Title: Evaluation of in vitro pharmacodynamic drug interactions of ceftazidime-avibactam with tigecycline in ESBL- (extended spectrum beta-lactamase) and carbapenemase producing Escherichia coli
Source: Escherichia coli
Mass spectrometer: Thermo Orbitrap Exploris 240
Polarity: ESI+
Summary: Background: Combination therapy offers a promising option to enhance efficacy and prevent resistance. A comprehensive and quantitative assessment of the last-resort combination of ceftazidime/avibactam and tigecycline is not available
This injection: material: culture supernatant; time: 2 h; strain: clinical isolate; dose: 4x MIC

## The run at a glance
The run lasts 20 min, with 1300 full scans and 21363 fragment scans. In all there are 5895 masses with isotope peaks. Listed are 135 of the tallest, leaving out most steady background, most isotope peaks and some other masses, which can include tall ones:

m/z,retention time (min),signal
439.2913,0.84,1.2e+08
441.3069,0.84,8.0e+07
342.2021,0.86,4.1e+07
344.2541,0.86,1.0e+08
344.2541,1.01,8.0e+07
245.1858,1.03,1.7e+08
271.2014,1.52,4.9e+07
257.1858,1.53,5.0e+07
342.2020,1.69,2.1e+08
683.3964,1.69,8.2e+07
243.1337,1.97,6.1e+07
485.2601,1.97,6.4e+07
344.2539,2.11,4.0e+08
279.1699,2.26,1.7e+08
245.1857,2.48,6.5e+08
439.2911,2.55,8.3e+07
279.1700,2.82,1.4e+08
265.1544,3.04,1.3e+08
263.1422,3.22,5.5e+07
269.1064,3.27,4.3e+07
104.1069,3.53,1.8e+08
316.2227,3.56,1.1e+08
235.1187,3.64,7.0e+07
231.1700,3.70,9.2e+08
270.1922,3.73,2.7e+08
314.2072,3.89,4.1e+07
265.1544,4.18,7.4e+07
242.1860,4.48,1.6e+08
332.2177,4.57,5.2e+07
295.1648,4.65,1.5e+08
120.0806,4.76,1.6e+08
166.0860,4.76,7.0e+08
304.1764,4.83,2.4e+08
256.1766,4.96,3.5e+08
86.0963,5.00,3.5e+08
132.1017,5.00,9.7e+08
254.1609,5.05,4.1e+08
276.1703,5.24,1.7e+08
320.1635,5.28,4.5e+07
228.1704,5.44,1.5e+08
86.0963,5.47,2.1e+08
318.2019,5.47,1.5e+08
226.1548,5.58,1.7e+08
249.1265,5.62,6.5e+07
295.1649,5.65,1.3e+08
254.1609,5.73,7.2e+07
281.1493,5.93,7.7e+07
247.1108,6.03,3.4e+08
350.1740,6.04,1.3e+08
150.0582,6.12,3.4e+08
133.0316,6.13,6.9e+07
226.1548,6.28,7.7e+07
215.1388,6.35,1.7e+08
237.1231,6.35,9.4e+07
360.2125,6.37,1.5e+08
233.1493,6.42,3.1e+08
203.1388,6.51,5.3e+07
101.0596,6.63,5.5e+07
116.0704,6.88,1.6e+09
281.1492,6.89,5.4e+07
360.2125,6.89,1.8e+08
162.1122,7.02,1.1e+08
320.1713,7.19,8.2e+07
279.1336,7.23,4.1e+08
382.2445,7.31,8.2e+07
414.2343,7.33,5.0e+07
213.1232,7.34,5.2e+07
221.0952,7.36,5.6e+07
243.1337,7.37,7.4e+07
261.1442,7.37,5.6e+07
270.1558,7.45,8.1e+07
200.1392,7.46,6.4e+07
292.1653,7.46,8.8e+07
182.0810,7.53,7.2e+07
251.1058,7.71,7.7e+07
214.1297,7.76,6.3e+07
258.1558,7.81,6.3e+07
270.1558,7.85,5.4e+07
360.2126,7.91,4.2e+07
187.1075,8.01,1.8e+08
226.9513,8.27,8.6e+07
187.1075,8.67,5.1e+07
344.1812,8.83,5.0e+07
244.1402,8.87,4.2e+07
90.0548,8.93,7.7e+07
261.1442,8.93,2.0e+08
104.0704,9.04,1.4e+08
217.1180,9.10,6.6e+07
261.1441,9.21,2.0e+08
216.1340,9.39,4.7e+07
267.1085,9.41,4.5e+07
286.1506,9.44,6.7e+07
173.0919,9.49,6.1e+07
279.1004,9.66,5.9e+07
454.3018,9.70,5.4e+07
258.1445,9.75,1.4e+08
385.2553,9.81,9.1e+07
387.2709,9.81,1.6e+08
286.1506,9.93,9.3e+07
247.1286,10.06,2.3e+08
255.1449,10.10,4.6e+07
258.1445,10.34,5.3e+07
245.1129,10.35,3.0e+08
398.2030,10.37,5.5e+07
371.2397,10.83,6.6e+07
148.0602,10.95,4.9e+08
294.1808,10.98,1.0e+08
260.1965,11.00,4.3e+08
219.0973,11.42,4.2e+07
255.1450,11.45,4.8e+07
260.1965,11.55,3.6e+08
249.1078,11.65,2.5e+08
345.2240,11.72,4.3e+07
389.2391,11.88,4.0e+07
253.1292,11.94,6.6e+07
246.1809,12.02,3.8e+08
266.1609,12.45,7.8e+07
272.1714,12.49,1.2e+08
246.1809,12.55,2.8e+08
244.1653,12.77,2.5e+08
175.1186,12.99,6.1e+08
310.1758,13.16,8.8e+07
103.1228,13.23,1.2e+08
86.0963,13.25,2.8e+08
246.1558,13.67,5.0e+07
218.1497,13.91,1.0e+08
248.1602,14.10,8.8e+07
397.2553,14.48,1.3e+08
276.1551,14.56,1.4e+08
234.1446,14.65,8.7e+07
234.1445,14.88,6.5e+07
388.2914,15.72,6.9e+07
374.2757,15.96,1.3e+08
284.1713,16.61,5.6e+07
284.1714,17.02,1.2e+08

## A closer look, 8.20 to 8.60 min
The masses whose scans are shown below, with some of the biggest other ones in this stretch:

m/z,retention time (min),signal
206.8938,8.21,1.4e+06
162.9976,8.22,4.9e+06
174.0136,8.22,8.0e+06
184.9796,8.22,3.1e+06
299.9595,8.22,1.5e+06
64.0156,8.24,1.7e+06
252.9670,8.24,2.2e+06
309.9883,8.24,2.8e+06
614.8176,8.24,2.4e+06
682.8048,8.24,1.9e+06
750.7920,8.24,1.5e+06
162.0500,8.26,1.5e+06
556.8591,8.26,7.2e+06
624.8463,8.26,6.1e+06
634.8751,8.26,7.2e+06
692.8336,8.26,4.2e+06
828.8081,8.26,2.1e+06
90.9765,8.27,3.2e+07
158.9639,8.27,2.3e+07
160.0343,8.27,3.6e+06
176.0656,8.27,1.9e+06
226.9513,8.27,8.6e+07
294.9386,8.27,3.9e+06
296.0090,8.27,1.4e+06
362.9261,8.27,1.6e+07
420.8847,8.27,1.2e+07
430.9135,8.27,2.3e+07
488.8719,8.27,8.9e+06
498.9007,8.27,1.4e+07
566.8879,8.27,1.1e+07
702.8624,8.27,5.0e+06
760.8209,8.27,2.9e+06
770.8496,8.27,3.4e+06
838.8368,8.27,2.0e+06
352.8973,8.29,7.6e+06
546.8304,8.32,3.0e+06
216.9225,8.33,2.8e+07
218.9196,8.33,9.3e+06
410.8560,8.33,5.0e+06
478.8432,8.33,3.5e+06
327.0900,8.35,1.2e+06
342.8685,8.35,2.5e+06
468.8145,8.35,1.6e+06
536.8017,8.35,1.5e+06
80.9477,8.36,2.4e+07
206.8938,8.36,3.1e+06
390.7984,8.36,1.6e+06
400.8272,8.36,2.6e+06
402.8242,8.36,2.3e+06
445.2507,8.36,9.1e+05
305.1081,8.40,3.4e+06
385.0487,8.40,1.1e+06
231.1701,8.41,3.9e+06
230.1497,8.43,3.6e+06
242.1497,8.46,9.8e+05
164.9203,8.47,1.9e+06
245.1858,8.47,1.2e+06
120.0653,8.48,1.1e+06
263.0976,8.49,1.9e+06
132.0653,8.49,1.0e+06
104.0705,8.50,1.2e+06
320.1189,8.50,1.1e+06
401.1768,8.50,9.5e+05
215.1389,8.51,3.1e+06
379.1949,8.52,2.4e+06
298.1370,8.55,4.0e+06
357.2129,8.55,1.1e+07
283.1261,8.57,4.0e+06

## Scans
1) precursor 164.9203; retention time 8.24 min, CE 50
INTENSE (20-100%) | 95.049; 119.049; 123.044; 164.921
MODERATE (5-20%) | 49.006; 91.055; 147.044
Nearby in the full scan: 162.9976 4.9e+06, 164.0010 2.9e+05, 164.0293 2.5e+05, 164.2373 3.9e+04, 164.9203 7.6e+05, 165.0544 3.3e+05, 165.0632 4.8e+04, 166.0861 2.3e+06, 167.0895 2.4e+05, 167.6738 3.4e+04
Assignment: Formula: undetermined. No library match.

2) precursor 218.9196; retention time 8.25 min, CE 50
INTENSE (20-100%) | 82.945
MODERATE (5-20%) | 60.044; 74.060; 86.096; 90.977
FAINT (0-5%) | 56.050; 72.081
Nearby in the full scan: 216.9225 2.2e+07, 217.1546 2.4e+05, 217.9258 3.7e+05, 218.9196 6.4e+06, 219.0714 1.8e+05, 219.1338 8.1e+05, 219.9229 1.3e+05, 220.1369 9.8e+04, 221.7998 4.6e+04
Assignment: Formula: undetermined. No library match.

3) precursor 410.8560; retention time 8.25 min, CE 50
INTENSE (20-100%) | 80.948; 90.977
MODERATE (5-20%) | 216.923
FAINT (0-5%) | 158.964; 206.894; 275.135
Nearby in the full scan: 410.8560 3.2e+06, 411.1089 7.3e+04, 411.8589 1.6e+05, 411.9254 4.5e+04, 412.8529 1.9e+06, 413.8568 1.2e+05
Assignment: Reads as inorganic or metal-containing ion.

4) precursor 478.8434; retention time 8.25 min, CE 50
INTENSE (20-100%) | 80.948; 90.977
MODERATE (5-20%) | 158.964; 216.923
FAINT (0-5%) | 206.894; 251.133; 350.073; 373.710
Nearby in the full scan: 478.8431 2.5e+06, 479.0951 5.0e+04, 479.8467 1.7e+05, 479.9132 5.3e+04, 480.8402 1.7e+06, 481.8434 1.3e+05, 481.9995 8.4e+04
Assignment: Reads as inorganic or metal-containing ion.

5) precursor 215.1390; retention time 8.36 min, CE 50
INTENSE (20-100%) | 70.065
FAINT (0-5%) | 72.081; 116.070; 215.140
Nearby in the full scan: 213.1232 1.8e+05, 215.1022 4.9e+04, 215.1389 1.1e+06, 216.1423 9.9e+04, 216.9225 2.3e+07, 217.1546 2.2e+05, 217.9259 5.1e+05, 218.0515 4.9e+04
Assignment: Likely H-Pro-Val-OH, CC(C)C(NC(=O)C1CCCN1)C(=O)O or a close isomer (C10H18N2O3, [M+H]+).
Annotated peaks: 215.140: C10H19N2O3+ precursor | 70.065: C4H8N+

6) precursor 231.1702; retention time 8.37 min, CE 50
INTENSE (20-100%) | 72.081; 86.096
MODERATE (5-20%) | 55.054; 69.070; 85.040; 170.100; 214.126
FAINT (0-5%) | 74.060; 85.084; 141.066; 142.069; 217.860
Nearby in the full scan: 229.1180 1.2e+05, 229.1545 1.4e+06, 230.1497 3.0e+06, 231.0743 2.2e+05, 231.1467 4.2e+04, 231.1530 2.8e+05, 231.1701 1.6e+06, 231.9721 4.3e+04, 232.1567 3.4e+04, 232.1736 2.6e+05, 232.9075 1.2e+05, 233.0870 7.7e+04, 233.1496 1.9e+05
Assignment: [M+H]+ of C11H22N2O3; a weak lead is ValylIsoleucine, CCC(C)C(NC(=O)C(N)C(C)C)C(=O)O or something close to it.
Annotated peaks: 86.096: C5H12N+ | 85.040: C3H5N2O+ | 72.081: C4H10N+ | 69.070: C5H9+ | 55.054: C4H7+

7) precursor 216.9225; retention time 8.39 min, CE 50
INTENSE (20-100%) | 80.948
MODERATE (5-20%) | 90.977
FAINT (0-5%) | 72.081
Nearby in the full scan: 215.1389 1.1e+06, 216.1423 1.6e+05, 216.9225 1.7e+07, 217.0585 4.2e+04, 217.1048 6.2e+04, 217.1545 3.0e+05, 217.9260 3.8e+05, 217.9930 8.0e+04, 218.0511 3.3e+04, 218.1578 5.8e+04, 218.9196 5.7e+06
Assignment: Reads as salt cluster ion (C2H2O4ClNa4+).

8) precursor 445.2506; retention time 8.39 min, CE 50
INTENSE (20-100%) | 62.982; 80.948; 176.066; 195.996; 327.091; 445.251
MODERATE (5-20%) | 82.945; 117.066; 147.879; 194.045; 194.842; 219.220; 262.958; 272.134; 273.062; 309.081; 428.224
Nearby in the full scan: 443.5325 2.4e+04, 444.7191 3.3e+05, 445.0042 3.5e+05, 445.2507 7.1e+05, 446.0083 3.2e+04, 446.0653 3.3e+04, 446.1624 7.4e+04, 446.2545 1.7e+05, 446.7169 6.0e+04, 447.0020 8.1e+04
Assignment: Losses from the precursor: NH3 to 428.224. By mass alone: 117.066 C4H9N2O2+. Formula: undetermined. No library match.

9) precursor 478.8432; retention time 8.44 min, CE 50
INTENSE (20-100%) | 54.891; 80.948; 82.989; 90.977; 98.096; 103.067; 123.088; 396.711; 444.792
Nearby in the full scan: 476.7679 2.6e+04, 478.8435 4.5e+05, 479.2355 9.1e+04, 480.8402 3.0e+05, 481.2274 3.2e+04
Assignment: Reads as inorganic or metal-containing ion.

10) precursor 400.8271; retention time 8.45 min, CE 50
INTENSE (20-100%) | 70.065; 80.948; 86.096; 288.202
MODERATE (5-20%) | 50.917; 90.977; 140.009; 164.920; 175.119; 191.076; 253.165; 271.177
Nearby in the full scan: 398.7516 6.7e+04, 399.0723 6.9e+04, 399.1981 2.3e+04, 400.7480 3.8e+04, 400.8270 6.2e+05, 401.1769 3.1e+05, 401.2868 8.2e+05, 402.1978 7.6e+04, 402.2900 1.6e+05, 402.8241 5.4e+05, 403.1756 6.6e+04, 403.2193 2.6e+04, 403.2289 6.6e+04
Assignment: Reads as inorganic or metal-containing ion. A better scan would help confirm this. The spectrum may be mixed.

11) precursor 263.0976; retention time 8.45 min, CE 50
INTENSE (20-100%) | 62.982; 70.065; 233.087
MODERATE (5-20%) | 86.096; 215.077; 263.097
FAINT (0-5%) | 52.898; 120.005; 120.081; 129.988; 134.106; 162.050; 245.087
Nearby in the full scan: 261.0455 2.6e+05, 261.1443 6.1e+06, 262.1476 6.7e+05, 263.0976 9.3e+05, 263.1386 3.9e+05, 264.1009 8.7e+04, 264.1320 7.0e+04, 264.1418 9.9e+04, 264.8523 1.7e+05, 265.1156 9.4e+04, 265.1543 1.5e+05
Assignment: Losses from the precursor: CH2O to 233.087. By mass alone: 70.065 C4H8N+. Formula: undetermined. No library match.

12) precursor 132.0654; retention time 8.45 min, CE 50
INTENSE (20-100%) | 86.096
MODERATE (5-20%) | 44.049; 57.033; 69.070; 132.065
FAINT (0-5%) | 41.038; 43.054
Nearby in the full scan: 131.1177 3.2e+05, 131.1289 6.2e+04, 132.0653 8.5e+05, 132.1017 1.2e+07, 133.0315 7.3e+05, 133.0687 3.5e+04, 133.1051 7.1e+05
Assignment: Composition C5H10NO3+; not identified further. Some main peaks are unassigned, so the spectrum may be mixed. The spectrum may be mixed.

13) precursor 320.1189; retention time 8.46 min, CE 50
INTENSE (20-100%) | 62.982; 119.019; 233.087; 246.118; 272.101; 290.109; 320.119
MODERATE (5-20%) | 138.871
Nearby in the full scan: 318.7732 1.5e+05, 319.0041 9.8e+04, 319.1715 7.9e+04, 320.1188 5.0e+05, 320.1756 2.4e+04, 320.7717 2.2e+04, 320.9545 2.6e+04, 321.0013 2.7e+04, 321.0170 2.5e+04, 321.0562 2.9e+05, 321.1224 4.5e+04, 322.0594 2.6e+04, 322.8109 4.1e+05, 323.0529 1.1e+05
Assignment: Losses from the precursor: CH2O to 290.109, C2H2O3 to 246.118. Formula: undetermined. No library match.

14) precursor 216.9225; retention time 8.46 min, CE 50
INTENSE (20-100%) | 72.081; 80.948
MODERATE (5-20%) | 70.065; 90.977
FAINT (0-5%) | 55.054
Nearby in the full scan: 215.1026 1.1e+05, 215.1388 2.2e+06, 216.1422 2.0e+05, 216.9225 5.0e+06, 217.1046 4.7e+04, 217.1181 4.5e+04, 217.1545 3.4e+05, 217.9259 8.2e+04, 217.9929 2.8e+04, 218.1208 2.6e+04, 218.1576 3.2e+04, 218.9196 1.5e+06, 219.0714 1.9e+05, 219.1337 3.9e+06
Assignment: Reads as salt cluster ion (C2O2ClF3Na3+).

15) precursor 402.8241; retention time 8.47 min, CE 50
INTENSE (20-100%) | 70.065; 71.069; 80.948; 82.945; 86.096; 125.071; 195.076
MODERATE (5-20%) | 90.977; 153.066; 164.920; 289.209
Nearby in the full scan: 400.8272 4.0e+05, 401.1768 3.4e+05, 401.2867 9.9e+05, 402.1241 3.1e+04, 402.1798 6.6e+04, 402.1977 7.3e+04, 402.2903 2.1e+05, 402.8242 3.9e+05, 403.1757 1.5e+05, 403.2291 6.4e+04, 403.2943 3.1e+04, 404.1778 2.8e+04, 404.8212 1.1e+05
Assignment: Reads as inorganic or metal-containing ion. A better scan would help confirm this.

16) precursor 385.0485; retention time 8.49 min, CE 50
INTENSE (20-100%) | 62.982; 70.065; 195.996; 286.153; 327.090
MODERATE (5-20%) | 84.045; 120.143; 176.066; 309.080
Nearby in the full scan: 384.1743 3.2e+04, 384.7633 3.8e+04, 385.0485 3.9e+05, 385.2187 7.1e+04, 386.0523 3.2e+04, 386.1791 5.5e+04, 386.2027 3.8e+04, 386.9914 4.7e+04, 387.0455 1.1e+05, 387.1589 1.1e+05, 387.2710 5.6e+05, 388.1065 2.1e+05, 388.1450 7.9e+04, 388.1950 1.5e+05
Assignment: By mass alone: 84.045 C4H6NO+, 70.065 C4H8N+. Formula: undetermined. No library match.

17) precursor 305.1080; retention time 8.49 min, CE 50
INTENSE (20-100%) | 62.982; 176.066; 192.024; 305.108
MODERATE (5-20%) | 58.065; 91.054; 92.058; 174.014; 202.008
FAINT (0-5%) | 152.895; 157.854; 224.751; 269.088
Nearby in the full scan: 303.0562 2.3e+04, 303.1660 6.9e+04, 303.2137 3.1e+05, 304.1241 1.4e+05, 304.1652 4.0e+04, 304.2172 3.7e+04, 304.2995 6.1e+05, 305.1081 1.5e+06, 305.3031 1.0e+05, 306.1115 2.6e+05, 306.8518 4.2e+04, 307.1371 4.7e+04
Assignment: Losses from the precursor: C5H7NO3 to 176.066. By mass alone: 91.054 C7H7+, 58.065 C3H8N+. Formula: undetermined. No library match.

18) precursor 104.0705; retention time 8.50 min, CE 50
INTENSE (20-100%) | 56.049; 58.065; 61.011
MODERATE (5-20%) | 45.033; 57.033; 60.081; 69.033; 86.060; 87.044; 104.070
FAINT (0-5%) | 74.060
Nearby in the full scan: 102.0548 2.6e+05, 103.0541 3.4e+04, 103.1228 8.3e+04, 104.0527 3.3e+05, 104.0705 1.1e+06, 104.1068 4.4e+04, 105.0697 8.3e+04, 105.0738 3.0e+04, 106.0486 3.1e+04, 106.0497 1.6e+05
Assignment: Likely formula C4H9NO2 ([M+H]+, ion C4H10NO2+).
Annotated peaks: 104.070: C4H10NO2+ precursor | 87.044: C4H7O2+ | 86.060: C4H8NO+ | 74.060: C3H8NO+ | 69.033: C4H5O+ | 60.081: C3H10N+ | 58.065: C3H8N+ | 57.033: C3H5O+ | 56.049: C3H6N+ | 45.033: C2H5O+
Ranked candidates for C4H9NO2 [M+H]+: (3-aminooxetan-3-yl)methanol, NC1(CO)COC1 (0.11) | none of these (0.89)

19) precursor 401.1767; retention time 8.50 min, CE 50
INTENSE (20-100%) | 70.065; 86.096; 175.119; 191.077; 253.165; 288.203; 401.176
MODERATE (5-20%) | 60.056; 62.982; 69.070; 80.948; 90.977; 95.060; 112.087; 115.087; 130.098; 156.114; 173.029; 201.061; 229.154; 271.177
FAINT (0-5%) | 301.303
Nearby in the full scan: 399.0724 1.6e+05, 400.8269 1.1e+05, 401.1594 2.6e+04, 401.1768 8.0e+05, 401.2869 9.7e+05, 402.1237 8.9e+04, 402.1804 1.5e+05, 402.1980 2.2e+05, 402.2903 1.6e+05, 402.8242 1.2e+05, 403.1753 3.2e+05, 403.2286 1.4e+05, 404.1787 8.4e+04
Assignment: By mass alone: 130.098 C5H12N3O+, 115.087 C5H11N2O+, 112.087 C5H10N3+, 95.060 C5H7N2+, 86.096 C5H12N+, 70.065 C4H8N+, 69.070 C5H9+. Formula: undetermined. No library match. The spectrum may be mixed.

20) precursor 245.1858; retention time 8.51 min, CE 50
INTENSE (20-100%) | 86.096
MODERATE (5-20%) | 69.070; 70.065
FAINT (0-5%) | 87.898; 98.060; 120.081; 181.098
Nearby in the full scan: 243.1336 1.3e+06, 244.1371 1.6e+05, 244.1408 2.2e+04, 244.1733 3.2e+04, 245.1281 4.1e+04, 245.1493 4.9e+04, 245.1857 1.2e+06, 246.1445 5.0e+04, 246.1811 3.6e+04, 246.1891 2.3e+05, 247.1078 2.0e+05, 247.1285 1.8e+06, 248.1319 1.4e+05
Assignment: [M+H]+ of C12H24N2O3; a weak lead is H-Leu-Ile-OH, CCC(C)C(NC(=O)C(N)CC(C)C)C(=O)O or something close to it.
Annotated peaks: 86.096: C5H12N+ | 70.065: C4H8N+ | 69.070: C5H9+

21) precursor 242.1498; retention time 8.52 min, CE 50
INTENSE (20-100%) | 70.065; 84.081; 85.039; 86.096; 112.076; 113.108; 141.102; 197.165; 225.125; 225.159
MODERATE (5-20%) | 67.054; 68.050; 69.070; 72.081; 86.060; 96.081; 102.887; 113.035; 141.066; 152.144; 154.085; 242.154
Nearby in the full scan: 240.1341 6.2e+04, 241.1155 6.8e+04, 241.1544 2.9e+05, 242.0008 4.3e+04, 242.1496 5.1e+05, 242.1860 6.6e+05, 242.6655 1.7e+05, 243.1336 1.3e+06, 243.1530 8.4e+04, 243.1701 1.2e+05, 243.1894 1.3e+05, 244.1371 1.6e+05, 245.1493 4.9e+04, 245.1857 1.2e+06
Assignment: Tentative composition C11H20N3O3+. The spectrum may be mixed.
Annotated peaks: 154.085: C8H12NO2+ | 152.144: C10H18N+ | 141.102: C7H13N2O+ | 141.066: C6H9N2O2+ | 113.108: C6H13N2+ | 113.035: C4H5N2O2+ | 112.076: C6H10NO+ | 96.081: C6H10N+ | 86.096: C5H12N+ | 86.060: C4H8NO+ | 85.039: C3H5N2O+ | 84.081: C5H10N+ | 72.081: C4H10N+ | 70.065: C4H8N+ | 69.070: C5H9+ | 68.050: C4H6N+ | 67.054: C5H7+

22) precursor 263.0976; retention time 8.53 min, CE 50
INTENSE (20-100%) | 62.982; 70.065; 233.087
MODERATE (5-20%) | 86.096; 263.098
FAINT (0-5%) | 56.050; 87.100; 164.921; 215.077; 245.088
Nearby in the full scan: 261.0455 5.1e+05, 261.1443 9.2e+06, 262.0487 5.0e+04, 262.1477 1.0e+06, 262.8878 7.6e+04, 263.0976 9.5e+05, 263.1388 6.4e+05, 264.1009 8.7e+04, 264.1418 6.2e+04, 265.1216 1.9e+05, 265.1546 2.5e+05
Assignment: Losses from the precursor: CH2O to 233.087. By mass alone: 70.065 C4H8N+. Tentative formulas, best first: C8H15N4O6+ 0.13. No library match.

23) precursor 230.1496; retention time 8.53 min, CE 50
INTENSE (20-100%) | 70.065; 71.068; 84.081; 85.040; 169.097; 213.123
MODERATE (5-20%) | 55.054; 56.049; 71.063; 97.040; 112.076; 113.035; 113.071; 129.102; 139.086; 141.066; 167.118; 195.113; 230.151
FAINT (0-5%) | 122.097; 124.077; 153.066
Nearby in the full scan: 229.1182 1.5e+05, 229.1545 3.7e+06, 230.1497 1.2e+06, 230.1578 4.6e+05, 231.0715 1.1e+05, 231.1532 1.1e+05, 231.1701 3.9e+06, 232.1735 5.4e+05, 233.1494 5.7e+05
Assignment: Tentative composition C10H20N3O3+.
Annotated peaks: 230.151: C10H20N3O3+ precursor | 213.123: C10H17N2O3+ | 195.113: C10H15N2O2+ | 169.097: C8H13N2O2+ | 167.118: C9H15N2O+ | 153.066: C7H9N2O2+ | 141.066: C6H9N2O2+ | 139.086: C7H11N2O+ | 129.102: C6H13N2O+ | 124.077: C7H10NO+ | 122.097: C8H12N+ | 113.071: C5H9N2O+ | 113.035: C4H5N2O2+ | 112.076: C6H10NO+ | 97.040: C4H5N2O+ | 85.040: C3H5N2O+ | 84.081: C5H10N+ | 70.065: C4H8N+ | 56.049: C3H6N+ | 55.054: C4H7+

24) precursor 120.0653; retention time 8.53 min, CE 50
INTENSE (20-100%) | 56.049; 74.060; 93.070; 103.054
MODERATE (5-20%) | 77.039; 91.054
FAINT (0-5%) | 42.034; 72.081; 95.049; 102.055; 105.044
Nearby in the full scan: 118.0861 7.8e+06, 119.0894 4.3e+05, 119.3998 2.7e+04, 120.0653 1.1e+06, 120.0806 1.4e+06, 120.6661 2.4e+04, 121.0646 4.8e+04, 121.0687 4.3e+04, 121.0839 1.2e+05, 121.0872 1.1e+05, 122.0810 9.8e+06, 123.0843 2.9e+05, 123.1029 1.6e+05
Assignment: Composition C4H10NO3+; not identified further. The spectrum may be mixed.

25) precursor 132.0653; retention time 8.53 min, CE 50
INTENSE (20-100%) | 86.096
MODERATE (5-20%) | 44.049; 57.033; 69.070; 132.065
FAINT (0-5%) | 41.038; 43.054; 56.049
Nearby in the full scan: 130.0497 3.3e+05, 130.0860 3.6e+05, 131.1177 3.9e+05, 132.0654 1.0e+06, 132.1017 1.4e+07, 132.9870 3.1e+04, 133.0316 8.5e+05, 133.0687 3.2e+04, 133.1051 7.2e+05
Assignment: Composition C5H10NO3+; not identified further. Some main peaks are unassigned, so the spectrum may be mixed. The spectrum may be mixed.

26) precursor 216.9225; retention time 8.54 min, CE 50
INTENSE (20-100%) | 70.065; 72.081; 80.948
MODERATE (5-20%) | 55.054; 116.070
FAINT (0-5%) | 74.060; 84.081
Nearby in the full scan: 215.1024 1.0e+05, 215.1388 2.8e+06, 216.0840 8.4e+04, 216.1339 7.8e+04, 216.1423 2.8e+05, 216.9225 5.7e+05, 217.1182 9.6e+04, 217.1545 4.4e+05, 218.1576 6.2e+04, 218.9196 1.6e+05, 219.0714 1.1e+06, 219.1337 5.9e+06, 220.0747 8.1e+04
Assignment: Reads as salt cluster ion (C2O2ClF3Na3+). A better scan would help confirm this.

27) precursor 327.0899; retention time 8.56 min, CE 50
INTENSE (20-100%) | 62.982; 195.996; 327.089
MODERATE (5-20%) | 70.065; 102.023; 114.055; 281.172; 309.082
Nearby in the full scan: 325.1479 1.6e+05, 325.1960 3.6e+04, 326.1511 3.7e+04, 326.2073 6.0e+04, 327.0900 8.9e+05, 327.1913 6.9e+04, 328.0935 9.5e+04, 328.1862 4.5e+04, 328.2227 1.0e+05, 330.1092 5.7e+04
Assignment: By mass alone: 114.055 C5H8NO2+, 70.065 C4H8N+. Formula: undetermined. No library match.

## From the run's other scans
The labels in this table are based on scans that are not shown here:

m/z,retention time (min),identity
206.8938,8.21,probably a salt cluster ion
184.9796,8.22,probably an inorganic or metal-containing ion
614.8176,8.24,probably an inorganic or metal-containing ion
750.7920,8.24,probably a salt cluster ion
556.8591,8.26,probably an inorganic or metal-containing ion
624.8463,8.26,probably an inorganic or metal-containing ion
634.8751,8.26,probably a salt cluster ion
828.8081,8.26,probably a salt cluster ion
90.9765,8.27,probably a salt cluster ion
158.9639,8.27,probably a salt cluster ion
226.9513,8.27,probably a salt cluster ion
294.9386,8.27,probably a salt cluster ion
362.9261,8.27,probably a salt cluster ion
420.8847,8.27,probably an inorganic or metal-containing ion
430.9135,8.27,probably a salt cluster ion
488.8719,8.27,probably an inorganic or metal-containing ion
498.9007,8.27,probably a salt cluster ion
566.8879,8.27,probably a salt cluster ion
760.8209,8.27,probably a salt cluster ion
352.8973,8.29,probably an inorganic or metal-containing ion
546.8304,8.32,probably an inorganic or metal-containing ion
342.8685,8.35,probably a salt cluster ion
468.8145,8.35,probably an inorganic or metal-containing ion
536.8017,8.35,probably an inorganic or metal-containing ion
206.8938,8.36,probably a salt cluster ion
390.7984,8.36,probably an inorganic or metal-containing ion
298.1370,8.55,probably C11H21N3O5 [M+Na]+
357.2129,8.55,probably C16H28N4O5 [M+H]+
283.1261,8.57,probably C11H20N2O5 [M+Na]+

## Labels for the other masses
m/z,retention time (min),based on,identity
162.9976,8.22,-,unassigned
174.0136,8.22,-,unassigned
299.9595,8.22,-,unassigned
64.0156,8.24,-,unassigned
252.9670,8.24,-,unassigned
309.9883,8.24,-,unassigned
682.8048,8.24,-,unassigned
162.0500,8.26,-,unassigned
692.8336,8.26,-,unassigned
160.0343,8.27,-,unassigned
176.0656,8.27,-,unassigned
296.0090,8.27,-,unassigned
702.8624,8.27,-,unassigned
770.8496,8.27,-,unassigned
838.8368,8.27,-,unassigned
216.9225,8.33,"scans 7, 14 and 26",probably a salt cluster ion
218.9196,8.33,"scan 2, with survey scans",probably an isotope peak of 216.9225
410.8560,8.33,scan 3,probably an inorganic or metal-containing ion
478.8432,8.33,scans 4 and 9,probably an inorganic or metal-containing ion
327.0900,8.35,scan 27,unassigned
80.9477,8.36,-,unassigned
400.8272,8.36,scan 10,probably an inorganic or metal-containing ion
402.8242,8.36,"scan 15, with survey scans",probably an isotope peak of 400.8272
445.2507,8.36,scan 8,unassigned
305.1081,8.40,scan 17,unassigned
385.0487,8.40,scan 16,unassigned
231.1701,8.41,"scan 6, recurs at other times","tentatively ValylIsoleucine or an isomer, C11H22N2O3 [M+H]+ (perhaps background, or a peak's tail)"
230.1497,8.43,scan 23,tentatively C10H20N3O3+
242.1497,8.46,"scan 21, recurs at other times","tentatively C11H20N3O3+ (the spectrum may be mixed) (perhaps background, or a peak's tail)"
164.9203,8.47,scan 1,unassigned
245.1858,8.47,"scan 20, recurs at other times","tentatively H-Leu-Ile-OH or an isomer, C12H24N2O3 [M+H]+ (perhaps background, or a peak's tail)"
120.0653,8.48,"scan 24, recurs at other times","probably C4H10NO3+ (the spectrum may be mixed) (perhaps background, or a peak's tail)"
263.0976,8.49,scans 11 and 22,unassigned
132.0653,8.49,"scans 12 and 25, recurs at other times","probably C5H10NO3+ (the spectrum may be mixed) (perhaps background, or a peak's tail)"
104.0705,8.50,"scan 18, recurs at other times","probably C4H9NO2 [M+H]+ (perhaps background, or a peak's tail)"
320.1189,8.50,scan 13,unassigned
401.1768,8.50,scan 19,unassigned
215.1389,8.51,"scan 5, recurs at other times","likely H-Pro-Val-OH or an isomer, C10H18N2O3 [M+H]+ (perhaps background, or a peak's tail)"
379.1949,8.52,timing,probably [M+Na]+ of the molecule that gives 357.2129 (C16H28N4O5)

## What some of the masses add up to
- At 8.55 min, 2 masses probably come from one molecule, C16H28N4O5: 357.2129 [M+H]+ and 379.1949 [M+Na]+.